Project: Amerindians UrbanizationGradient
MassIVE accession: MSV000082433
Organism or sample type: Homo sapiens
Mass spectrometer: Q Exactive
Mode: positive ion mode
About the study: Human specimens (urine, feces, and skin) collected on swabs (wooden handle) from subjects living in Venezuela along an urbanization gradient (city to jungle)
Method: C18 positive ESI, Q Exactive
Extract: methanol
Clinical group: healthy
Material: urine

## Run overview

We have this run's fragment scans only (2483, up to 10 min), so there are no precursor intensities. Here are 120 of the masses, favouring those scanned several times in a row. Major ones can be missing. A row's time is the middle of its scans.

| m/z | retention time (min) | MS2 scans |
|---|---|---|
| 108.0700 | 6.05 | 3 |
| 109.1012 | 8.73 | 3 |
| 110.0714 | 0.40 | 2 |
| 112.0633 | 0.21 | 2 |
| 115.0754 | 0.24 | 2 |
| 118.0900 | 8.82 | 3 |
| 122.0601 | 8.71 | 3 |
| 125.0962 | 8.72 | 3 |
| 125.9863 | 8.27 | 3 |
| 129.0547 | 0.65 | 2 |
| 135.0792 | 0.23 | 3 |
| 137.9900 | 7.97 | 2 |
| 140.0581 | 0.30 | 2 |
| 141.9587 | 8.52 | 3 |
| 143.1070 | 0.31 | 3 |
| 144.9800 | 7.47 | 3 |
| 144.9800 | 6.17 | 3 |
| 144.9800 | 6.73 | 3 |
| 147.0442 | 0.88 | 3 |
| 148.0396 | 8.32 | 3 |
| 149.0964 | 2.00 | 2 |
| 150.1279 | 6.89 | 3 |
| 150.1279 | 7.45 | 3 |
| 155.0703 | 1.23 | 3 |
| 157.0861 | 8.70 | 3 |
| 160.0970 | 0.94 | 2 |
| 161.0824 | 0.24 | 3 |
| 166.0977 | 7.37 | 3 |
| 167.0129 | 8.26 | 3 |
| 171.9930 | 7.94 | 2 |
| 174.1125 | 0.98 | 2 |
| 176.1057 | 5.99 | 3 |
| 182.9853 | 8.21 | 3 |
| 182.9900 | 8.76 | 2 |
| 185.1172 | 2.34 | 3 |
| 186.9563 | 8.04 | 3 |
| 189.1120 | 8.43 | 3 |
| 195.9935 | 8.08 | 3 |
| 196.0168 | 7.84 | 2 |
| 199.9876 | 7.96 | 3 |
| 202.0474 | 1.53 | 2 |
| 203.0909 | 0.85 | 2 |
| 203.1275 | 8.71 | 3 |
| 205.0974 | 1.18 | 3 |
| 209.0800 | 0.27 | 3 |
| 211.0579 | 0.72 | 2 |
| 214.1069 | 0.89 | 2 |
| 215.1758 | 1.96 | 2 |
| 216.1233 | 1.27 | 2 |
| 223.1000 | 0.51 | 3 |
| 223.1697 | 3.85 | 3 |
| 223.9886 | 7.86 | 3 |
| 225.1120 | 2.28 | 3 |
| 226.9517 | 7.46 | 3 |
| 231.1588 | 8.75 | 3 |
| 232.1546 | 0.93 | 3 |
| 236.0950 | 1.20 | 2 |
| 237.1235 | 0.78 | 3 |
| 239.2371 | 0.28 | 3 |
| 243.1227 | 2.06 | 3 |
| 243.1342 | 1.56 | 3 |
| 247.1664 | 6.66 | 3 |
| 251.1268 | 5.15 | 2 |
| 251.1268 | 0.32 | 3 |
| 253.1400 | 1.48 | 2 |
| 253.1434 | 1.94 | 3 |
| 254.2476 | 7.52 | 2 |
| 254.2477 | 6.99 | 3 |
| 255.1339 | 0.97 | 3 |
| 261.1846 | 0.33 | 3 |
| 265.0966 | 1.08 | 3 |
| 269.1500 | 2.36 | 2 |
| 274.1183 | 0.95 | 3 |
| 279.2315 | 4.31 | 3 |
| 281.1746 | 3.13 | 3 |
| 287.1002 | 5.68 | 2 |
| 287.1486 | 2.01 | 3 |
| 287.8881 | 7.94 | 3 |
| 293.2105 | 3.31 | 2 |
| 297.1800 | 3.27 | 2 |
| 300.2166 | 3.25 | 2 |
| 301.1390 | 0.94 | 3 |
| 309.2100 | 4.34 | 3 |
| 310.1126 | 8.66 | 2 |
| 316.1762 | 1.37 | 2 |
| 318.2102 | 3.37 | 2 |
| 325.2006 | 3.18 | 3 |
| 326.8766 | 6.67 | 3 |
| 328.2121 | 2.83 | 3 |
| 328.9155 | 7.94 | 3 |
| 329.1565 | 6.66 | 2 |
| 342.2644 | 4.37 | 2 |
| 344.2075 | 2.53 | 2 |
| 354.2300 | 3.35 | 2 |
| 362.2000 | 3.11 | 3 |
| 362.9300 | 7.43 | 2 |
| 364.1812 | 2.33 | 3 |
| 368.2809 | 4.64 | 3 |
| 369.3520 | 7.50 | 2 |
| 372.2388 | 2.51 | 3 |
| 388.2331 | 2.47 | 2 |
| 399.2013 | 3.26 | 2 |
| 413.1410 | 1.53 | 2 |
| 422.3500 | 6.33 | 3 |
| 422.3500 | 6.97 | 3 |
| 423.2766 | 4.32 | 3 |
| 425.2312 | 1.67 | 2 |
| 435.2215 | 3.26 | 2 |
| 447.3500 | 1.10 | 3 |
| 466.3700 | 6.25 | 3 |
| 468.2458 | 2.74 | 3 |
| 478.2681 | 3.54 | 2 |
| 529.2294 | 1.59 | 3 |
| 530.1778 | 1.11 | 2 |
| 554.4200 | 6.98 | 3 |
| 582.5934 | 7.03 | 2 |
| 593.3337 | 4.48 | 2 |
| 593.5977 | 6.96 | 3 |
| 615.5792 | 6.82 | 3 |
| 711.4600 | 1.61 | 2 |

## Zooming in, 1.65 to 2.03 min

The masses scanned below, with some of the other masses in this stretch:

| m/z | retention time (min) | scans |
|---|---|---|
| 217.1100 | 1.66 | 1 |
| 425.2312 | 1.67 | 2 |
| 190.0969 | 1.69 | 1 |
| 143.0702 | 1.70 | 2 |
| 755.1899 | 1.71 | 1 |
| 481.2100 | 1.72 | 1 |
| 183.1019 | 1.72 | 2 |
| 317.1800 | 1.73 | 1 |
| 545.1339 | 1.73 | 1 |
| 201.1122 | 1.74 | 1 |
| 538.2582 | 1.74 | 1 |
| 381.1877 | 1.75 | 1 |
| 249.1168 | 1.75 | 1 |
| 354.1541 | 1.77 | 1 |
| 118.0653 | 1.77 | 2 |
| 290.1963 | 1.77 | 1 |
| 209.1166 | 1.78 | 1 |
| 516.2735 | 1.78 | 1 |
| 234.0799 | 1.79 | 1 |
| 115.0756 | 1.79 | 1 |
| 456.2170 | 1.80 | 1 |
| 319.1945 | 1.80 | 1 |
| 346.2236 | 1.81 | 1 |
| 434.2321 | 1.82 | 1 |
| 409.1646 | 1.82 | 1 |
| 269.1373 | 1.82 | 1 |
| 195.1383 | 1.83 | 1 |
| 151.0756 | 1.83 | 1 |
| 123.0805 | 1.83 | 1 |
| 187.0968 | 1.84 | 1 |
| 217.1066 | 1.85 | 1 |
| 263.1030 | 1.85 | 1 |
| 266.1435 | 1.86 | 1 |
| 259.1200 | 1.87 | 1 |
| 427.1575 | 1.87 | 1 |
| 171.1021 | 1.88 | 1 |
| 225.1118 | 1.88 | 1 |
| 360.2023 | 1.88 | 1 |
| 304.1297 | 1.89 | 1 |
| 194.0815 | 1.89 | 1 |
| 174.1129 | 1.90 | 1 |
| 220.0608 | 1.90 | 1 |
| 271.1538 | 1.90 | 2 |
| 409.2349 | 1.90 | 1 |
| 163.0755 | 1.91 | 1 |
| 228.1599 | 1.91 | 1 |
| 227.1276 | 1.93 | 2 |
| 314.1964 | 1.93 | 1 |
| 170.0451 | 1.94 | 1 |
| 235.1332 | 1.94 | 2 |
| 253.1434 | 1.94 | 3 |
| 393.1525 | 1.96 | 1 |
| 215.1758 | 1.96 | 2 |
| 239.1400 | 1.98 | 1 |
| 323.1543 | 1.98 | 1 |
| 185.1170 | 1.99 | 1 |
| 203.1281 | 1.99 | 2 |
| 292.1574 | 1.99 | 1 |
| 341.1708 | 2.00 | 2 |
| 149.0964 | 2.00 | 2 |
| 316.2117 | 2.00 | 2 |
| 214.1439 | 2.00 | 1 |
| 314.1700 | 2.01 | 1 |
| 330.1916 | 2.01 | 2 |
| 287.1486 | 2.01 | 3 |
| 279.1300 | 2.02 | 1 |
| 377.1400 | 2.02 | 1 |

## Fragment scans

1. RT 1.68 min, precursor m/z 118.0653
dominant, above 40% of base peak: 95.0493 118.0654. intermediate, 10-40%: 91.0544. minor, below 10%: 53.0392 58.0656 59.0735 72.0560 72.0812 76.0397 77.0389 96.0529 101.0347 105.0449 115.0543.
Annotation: Composition C8H8N+; not identified further.

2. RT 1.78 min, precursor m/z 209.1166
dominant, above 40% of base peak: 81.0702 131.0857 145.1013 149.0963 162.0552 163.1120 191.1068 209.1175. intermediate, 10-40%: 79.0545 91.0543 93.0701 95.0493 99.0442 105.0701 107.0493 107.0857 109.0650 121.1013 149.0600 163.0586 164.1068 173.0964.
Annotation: [M+H-H2O]+ of C12H18O4; a weak lead is 12-hydroxyjasmonic acid, O=C(O)CC1CCC(=O)C1CC=CCCO or something close to it.
Structure candidates for C12H18O4 [M+H-H2O]+, most likely first: 12-hydroxyjasmonic acid, O=C(O)CC1CCC(=O)C1CC=CCCO: 22%; 4'-hydroxyjasmonic acid, CC(O)C=CCC1C(=O)CCC1CC(=O)O: 6%; none of these: 72%
Assigned peaks: 209.1175: C12H17O3+ (precursor); 191.1068: C12H15O2+ (loss of H2O); 173.0964: C12H13O+ (loss of 2 H2O); 163.1120: C11H15O+ (loss of CH2O2); 149.0963: C10H13O+ (loss of C2H4O2); 149.0600: C9H9O2+ (loss of C3H8O); 145.1013: C11H13+ (loss of CH2O2 + H2O); 131.0857: C10H11+ (loss of C2H6O3); 109.0650: C7H9O+; 107.0857: C8H11+; 107.0493: C7H7O+; 105.0701: C8H9+; 99.0442: C5H7O2+; 95.0493: C6H7O+; 93.0701: C7H9+; 91.0543: C7H7+; 81.0702: C6H9+; 79.0545: C6H7+

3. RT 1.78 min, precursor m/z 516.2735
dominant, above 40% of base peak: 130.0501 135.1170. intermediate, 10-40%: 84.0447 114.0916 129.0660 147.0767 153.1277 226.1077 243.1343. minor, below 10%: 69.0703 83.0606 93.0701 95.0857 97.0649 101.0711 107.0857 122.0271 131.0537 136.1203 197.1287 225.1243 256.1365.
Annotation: By mass alone: 135.1170 C10H15+, 130.0501 C5H8NO3+, 129.0660 C5H9N2O2+, 107.0857 C8H11+, 93.0701 C7H9+, 84.0447 C4H6NO+, 69.0703 C5H9+.

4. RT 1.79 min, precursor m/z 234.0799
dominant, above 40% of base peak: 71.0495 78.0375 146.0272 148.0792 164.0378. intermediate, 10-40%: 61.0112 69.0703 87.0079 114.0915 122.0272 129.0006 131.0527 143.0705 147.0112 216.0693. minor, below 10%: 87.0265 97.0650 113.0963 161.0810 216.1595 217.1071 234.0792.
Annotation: Ion C9H16NO4S+, likely [M+H]+ of C9H15NO4S; structure open.
Structure candidates for C9H15NO4S [M+H]+, most likely first: CC(C)C(=O)NCCSC(=O)CC(=O)O: 26%; CCCC(=O)NCCSC(=O)CC(=O)O (in silico): 3%; none of these: 71%
Assigned peaks: 234.0792: C9H16NO4S+ (precursor); 216.0693: C9H14NO3S+ (loss of H2O); 164.0378: C5H10NO3S+ (loss of C4H6O); 161.0810: C7H13O4+ (loss of C2H3NS); 148.0792: C6H14NOS+ (loss of C3H2O3); 147.0112: C5H7O3S+ (loss of C4H9NO); 146.0272: C5H8NO2S+ (loss of C4H8O2); 143.0705: C7H11O3+ (loss of C2H5NOS); 131.0527: C6H11OS+; 129.0006: C5H5O2S+; 122.0272: C3H8NO2S+; 114.0915: C6H12NO+; 113.0963: C7H13O+; 97.0650: C6H9O+; 87.0265: C4H7S+; 87.0079: C3H3O3+; 78.0375: C2H8NS+; 71.0495: C4H7O+; 69.0703: C5H9+; 61.0112: C2H5S+

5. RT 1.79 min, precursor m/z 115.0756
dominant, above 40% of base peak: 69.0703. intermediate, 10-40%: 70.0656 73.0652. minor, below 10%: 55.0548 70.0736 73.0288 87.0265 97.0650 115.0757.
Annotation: [M+H]+, C6H10O2, CCC1CCC(=O)O1, Gamma-Caprolactone [level 2].
Assigned peaks: 115.0757: C6H11O2+ (precursor); 97.0650: C6H9O+ (loss of H2O); 73.0652: C4H9O+ (loss of C2H2O); 69.0703: C5H9+ (loss of CH2O2); 55.0548: C4H7+ (loss of C2H4O2)

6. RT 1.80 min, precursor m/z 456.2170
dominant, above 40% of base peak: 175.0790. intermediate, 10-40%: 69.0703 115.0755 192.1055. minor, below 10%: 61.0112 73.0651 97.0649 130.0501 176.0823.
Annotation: Candidate ion formulas, none certain: C21H34N3O6S+, score 0.19. By mass alone: 130.0501 C5H8NO3+, 69.0703 C5H9+.

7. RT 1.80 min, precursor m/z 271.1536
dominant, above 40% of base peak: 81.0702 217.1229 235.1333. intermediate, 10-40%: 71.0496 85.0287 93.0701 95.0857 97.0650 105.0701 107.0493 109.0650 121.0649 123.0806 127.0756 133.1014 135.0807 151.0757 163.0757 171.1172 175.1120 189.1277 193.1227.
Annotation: Precursor loses 2 H2O to 235.1333, 3 H2O to 217.1229. By mass alone: 171.1172 C13H15+, 105.0701 C8H9+, 95.0857 C7H11+, 93.0701 C7H9+, 85.0287 C4H5O2+, 81.0702 C6H9+, 71.0496 C4H7O+.

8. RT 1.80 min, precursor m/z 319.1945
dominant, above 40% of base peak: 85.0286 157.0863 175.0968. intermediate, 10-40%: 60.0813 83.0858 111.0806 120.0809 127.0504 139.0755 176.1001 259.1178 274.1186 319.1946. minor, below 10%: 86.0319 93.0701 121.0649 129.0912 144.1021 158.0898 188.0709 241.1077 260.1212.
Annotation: By mass alone: 120.0809 C8H10N+, 85.0286 C4H5O2+, 83.0858 C6H11+, 60.0813 C3H10N+.

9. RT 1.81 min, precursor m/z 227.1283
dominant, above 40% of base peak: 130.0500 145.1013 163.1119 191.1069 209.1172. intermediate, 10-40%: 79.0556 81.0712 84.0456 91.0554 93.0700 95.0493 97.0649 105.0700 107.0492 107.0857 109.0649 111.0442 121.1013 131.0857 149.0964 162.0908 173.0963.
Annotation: Ion C12H19O4+, likely [M+H]+ of C12H18O4; structure open.
Assigned peaks: 209.1172: C12H17O3+ (loss of H2O); 191.1069: C12H15O2+ (loss of 2 H2O); 173.0963: C12H13O+ (loss of 3 H2O); 163.1119: C11H15O+ (loss of CH2O2 + H2O); 149.0964: C10H13O+ (loss of C2H6O3); 145.1013: C11H13+; 131.0857: C10H11+; 111.0442: C6H7O2+; 109.0649: C7H9O+; 107.0857: C8H11+; 107.0492: C7H7O+; 105.0700: C8H9+; 97.0649: C6H9O+; 95.0493: C6H7O+; 93.0700: C7H9+; 91.0554: C7H7+

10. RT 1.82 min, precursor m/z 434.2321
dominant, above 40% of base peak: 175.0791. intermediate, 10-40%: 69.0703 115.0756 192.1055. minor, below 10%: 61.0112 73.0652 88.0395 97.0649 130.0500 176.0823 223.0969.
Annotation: Candidate ion formulas, none certain: C19H36N3O6S+, score 0.10. By mass alone: 69.0703 C5H9+.

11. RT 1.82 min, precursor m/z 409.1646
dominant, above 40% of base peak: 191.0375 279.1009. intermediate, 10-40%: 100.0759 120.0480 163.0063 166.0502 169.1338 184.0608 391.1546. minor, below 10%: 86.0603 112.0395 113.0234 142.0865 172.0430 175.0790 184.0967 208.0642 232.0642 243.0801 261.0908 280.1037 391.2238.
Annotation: Ion C16H29N2O8S+, likely [M+H]+ of C16H28N2O8S; structure open.
Assigned peaks: 391.1546: C16H27N2O7S+ (loss of H2O); 279.1009: C10H19N2O5S+; 261.0908: C10H17N2O4S+; 243.0801: C10H15N2O3S+; 232.0642: C9H14NO4S+; 208.0642: C7H14NO4S+; 191.0375: C7H11O4S+; 184.0967: C9H14NO3+; 184.0608: C8H10NO4+; 175.0790: C8H15O2S+; 172.0430: C7H10NO2S+; 169.1338: C9H17N2O+; 166.0502: C8H8NO3+; 163.0063: C5H7O4S+; 142.0865: C7H12NO2+; 120.0480: C4H10NOS+; 113.0234: C5H5O3+; 112.0395: C5H6NO2+; 100.0759: C5H10NO+; 86.0603: C4H8NO+

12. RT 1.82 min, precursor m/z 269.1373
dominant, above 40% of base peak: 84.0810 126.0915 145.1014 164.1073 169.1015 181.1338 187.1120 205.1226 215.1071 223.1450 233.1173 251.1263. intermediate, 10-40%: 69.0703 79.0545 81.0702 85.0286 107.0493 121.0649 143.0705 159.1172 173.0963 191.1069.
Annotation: Precursor loses H2O to 251.1263, 2 H2O to 233.1173, 3 H2O to 215.1071, CH2O2 + H2O to 205.1226. By mass alone: 169.1015 C13H13+, 159.1172 C12H15+, 145.1014 C11H13+, 85.0286 C4H5O2+, 84.0810 C5H10N+, 81.0702 C6H9+, 79.0545 C6H7+, 69.0703 C5H9+.

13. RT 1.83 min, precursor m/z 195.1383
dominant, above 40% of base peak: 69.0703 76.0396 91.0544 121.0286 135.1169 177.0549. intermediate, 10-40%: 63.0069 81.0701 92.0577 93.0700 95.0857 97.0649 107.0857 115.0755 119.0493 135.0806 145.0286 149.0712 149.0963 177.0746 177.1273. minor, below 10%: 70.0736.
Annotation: Ion C12H19O2+, likely [M+H]+ of C12H18O2; structure open. Much of the strong signal is not assigned to this ion.

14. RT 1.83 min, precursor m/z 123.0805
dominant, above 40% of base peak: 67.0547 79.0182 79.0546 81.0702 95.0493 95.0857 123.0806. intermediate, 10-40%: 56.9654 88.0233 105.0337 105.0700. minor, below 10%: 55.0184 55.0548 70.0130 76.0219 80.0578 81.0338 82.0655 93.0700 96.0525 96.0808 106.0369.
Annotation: Ion C8H11O+, likely [M+H]+ of C8H10O; structure open.
Assigned peaks: 123.0806: C8H11O+ (precursor); 105.0700: C8H9+ (loss of H2O); 95.0857: C7H11+ (loss of CO); 95.0493: C6H7O+ (loss of C2H4); 93.0700: C7H9+ (loss of CH2O); 81.0702: C6H9+ (loss of C2H2O); 81.0338: C5H5O+ (loss of C3H6); 79.0546: C6H7+ (loss of C2H4O); 79.0182: C5H3O+ (loss of C3H8); 67.0547: C5H7+ (loss of C3H4O); 55.0548: C4H7+ (loss of C4H4O); 55.0184: C3H3O+ (loss of C5H8)

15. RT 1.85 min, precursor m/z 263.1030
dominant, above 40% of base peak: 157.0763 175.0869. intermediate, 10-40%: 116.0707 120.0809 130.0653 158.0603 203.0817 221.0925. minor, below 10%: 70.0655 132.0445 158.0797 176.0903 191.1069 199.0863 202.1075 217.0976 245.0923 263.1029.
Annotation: Ion C13H15N2O4+, likely [M+H]+ of C13H14N2O4; structure open.
Structure candidates for C13H14N2O4 [M+H]+, most likely first: CC(=O)N1C(C(=O)O)CC2(O)c3ccccc3NC12: 40%; 2-acetamido-3-(2-oxo-1,3-dihydroindol-3-yl)propanoic acid, CC(=O)NC(CC1C(=O)Nc2ccccc21)C(=O)O: 16%; none of these: 44%
Assigned peaks: 263.1029: C13H15N2O4+ (precursor); 245.0923: C13H13N2O3+ (loss of H2O); 221.0925: C11H13N2O3+ (loss of C2H2O); 217.0976: C12H13N2O2+ (loss of CH2O2); 203.0817: C11H11N2O2+ (loss of C2H4O2); 175.0869: C10H11N2O+ (loss of C3H4O3); 158.0603: C10H8NO+; 157.0763: C10H9N2+; 130.0653: C9H8N+; 120.0809: C8H10N+; 116.0707: C5H10NO2+

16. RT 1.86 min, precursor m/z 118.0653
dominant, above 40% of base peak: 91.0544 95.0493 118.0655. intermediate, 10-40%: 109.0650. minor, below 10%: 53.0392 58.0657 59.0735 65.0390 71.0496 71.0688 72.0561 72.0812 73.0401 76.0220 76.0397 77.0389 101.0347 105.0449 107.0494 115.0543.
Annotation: Composition C8H8N+; not identified further. This scan alone may not settle the call.
Assigned peaks: 118.0655: C8H8N+ (precursor); 91.0544: C7H7+ (loss of HCN)

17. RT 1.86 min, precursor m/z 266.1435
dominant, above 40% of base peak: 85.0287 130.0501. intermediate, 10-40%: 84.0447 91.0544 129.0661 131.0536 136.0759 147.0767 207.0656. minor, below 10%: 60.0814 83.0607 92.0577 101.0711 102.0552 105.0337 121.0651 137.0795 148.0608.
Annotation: Candidate ion formulas, none certain: C11H24NO4S+, score 0.08. By mass alone: 102.0552 C4H8NO2+, 91.0544 C7H7+.

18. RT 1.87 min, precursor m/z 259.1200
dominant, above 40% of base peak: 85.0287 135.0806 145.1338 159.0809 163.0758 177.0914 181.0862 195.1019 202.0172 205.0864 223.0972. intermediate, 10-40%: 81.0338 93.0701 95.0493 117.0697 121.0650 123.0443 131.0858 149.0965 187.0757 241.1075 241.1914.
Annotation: By mass alone: 131.0858 C10H11+, 117.0697 C9H9+, 93.0701 C7H9+, 85.0287 C4H5O2+.

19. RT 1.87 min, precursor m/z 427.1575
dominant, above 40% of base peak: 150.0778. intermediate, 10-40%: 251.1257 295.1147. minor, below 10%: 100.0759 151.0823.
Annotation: Tentatively CC(O)C(NC(=O)N(C)c1ncnc2c1ncn2C1OC(CO)C(O)C1O)C(=O)O (C16H22N6O8, [M+H]+). Class: Purine nucleosides.
Structure candidates for C16H22N6O8 [M+H]+, most likely first: CC(O)C(NC(=O)N(C)c1ncnc2c1ncn2C1OC(CO)C(O)C1O)C(=O)O: 51%; CN(C(=O)NC1OCC(O)C1O)c1ncnc2c1ncn2C1OC(CO)C(O)C1O: 3%; none of these: 46%
Assigned peaks: 295.1147: C11H15N6O4+; 251.1257: C10H15N6O2+; 150.0778: C6H8N5+

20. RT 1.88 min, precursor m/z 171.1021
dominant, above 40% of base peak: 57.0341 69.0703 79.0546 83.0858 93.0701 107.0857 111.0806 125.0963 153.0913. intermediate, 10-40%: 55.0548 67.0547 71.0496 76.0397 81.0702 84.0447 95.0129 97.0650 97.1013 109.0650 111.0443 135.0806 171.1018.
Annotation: Ion C9H15O3+, likely [M+H]+ of C9H14O3; structure open.
Assigned peaks: 171.1018: C9H15O3+ (precursor); 153.0913: C9H13O2+ (loss of H2O); 135.0806: C9H11O+ (loss of 2 H2O); 125.0963: C8H13O+ (loss of CH2O2); 111.0806: C7H11O+ (loss of C2H4O2); 111.0443: C6H7O2+ (loss of C3H8O); 109.0650: C7H9O+ (loss of C2H6O2); 107.0857: C8H11+ (loss of CH2O2 + H2O); 97.1013: C7H13+ (loss of C2H2O3); 97.0650: C6H9O+ (loss of C3H6O2); 93.0701: C7H9+ (loss of C2H6O3); 83.0858: C6H11+ (loss of C3H4O3); 81.0702: C6H9+ (loss of C3H6O3); 79.0546: C6H7+ (loss of C3H8O3); 71.0496: C4H7O+; 69.0703: C5H9+; 67.0547: C5H7+; 57.0341: C3H5O+; 55.0548: C4H7+

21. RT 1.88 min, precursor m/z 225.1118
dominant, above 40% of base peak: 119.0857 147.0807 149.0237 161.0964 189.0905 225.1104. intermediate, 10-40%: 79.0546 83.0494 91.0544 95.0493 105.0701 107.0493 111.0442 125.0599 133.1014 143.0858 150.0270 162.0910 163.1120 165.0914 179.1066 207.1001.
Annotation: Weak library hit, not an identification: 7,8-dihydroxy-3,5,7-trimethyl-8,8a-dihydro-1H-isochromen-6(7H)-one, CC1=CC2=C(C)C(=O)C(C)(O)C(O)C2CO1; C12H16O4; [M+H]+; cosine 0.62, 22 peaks. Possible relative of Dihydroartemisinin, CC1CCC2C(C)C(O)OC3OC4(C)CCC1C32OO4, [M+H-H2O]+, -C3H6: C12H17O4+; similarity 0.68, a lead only. Candidate ion formulas, none certain: C12H17O4+, score 0.88. If right, neutral C12H16O4, [M+H]+. If C12H17O4+: fragment formulas: 189.0905 C12H13O2+, 179.1066 C11H15O2+, 165.0914 C10H13O2+, 163.1120 C11H15O+, 161.0964 C11H13O+, 147.0807 C10H11O+, 143.0858 C11H11+, 125.0599 C7H9O2+, 119.0857 C9H11+, 111.0442 C6H7O2+, 107.0493 C7H7O+, 105.0701 C8H9+, 95.0493 C6H7O+, 91.0544 C7H7+, 83.0494 C5H7O+, 79.0546 C6H7+. Precursor loses 2 H2O to 189.0905, CH2O2 to 179.1066, C2H4O2 to 165.0914, CH2O2 + H2O to 161.0964.

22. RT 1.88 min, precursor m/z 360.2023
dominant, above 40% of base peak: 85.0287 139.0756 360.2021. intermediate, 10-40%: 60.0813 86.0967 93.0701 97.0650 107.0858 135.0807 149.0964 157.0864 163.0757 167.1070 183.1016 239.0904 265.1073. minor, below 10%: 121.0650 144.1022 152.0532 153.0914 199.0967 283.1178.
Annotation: Ion C17H30NO7+, likely [M+H]+ of C17H29NO7; structure open.
Assigned peaks: 360.2021: C17H30NO7+ (precursor); 283.1178: C14H19O6+; 265.1073: C14H17O5+; 199.0967: C10H15O4+; 183.1016: C10H15O3+; 167.1070: C10H15O2+; 163.0757: C10H11O2+; 157.0864: C8H13O3+; 153.0914: C9H13O2+; 149.0964: C10H13O+; 144.1022: C7H14NO2+; 139.0756: C8H11O2+; 135.0807: C9H11O+; 121.0650: C8H9O+; 107.0858: C8H11+; 97.0650: C6H9O+; 93.0701: C7H9+; 86.0967: C5H12N+; 85.0287: C4H5O2+; 60.0813: C3H10N+

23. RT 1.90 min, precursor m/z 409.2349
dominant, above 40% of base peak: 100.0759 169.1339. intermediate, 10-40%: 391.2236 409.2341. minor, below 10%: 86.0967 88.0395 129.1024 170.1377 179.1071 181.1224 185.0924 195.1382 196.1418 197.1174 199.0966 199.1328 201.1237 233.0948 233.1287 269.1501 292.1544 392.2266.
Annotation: Candidate ion formulas, none certain: C21H33N2O6+, score 0.42. Precursor loses H2O to 391.2236.

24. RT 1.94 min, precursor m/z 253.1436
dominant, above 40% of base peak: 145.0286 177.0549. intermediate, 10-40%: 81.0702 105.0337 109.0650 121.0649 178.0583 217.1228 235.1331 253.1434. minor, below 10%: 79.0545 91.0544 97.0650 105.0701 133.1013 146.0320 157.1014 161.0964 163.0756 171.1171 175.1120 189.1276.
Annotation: Composition C14H21O4+; not identified further. Possibly formed in the source. Much of the strong signal is not assigned to this ion.

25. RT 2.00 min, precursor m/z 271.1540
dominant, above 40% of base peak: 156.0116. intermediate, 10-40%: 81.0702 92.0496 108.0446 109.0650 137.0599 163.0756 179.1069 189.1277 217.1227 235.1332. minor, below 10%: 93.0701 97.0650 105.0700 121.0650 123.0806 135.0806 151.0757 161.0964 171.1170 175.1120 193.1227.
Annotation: Composition C14H23O5+; not identified further. Much of the strong signal is not assigned to this ion.

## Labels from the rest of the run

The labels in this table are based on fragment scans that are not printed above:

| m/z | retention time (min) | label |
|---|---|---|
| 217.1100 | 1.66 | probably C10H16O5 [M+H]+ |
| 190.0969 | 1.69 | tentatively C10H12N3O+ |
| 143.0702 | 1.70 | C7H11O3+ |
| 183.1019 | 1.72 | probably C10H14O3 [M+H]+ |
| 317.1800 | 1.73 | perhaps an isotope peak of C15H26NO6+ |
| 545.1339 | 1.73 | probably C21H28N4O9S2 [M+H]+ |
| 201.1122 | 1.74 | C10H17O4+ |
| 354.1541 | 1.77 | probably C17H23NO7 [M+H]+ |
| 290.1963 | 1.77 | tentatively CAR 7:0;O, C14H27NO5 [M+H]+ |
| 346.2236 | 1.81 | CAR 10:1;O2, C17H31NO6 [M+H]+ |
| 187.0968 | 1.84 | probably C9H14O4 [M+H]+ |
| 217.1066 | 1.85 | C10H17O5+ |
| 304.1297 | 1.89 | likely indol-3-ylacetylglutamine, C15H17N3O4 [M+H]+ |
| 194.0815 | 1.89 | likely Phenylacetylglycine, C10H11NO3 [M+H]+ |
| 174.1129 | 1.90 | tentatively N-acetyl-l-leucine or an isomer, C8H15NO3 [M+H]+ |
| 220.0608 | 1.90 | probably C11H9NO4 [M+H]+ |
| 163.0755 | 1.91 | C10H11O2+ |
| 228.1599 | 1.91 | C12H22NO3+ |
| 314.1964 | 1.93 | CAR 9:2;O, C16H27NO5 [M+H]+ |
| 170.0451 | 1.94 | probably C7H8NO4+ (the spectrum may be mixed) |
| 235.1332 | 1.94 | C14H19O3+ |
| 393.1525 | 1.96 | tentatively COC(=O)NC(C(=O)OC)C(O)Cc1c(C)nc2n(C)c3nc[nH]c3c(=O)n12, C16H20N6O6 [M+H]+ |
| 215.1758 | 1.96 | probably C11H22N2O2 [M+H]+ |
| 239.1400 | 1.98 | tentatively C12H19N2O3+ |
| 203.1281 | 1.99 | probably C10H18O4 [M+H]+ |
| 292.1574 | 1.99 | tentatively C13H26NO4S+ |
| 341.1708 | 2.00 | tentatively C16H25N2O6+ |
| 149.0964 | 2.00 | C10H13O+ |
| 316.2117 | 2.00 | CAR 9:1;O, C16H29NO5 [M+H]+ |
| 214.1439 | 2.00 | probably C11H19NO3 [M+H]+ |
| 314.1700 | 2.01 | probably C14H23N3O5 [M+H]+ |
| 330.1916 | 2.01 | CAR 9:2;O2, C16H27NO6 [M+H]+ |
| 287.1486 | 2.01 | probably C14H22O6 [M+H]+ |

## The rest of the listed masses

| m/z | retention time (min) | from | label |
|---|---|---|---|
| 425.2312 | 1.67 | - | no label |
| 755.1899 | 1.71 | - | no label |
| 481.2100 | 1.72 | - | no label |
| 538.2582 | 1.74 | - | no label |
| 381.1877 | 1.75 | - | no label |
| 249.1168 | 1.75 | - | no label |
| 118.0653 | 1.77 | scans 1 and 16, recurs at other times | probably C8H8N+ (perhaps background, or a peak's tail) |
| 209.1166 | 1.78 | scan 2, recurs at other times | tentatively 12-hydroxyjasmonic acid or an isomer, C12H18O4 [M+H-H2O]+ (perhaps background, or a peak's tail) |
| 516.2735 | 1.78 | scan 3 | no label |
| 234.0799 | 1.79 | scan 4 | probably C9H15NO4S [M+H]+ |
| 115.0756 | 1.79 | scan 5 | putatively Gamma-Caprolactone, C6H10O2 [M+H]+ |
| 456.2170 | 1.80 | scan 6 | no label |
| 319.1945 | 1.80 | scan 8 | no label |
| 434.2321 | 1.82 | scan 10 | no label |
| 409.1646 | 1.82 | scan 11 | probably C16H28N2O8S [M+H]+ |
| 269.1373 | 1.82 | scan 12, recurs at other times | no label (perhaps background, or a peak's tail) |
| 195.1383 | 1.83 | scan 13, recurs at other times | probably C12H18O2 [M+H]+ (the spectrum may be mixed) (perhaps background, or a peak's tail) |
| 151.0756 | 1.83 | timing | probably [M+H-2H2O]+ of the molecule that gives 187.0968 (C9H14O4) |
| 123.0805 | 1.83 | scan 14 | probably C8H10O [M+H]+ |
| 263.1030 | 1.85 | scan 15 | probably C13H14N2O4 [M+H]+ |
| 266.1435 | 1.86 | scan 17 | no label |
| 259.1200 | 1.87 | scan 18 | no label |
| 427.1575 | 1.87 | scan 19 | tentatively CC(O)C(NC(=O)N(C)c1ncnc2c1ncn2C1OC(CO)C(O)C1O)C(=O)O, C16H22N6O8 [M+H]+ |
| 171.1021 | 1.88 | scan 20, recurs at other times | probably C9H14O3 [M+H]+ (perhaps background, or a peak's tail) |
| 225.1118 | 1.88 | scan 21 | no label |
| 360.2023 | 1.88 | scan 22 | probably C17H29NO7 [M+H]+ |
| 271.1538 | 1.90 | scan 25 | probably C14H23O5+ (the spectrum may be mixed) |
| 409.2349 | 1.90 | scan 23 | no label |
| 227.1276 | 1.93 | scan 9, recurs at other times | probably C12H18O4 [M+H]+ (perhaps background, or a peak's tail) |
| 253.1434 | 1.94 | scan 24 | probably C14H21O4+ (the spectrum may be mixed) |
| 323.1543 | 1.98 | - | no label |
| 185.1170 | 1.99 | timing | probably [M+H-H2O]+ of the molecule that gives 203.1281 (C10H18O4) |
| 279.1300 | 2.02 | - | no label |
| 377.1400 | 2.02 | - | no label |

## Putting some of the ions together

- At 1.84 min, 2 masses probably come from one molecule, C9H14O4: 187.0968 [M+H]+ and 151.0756 [M+H-2H2O]+.
- At 1.99 min, 2 masses probably come from one molecule, C10H18O4: 203.1281 [M+H]+ and 185.1170 [M+H-H2O]+.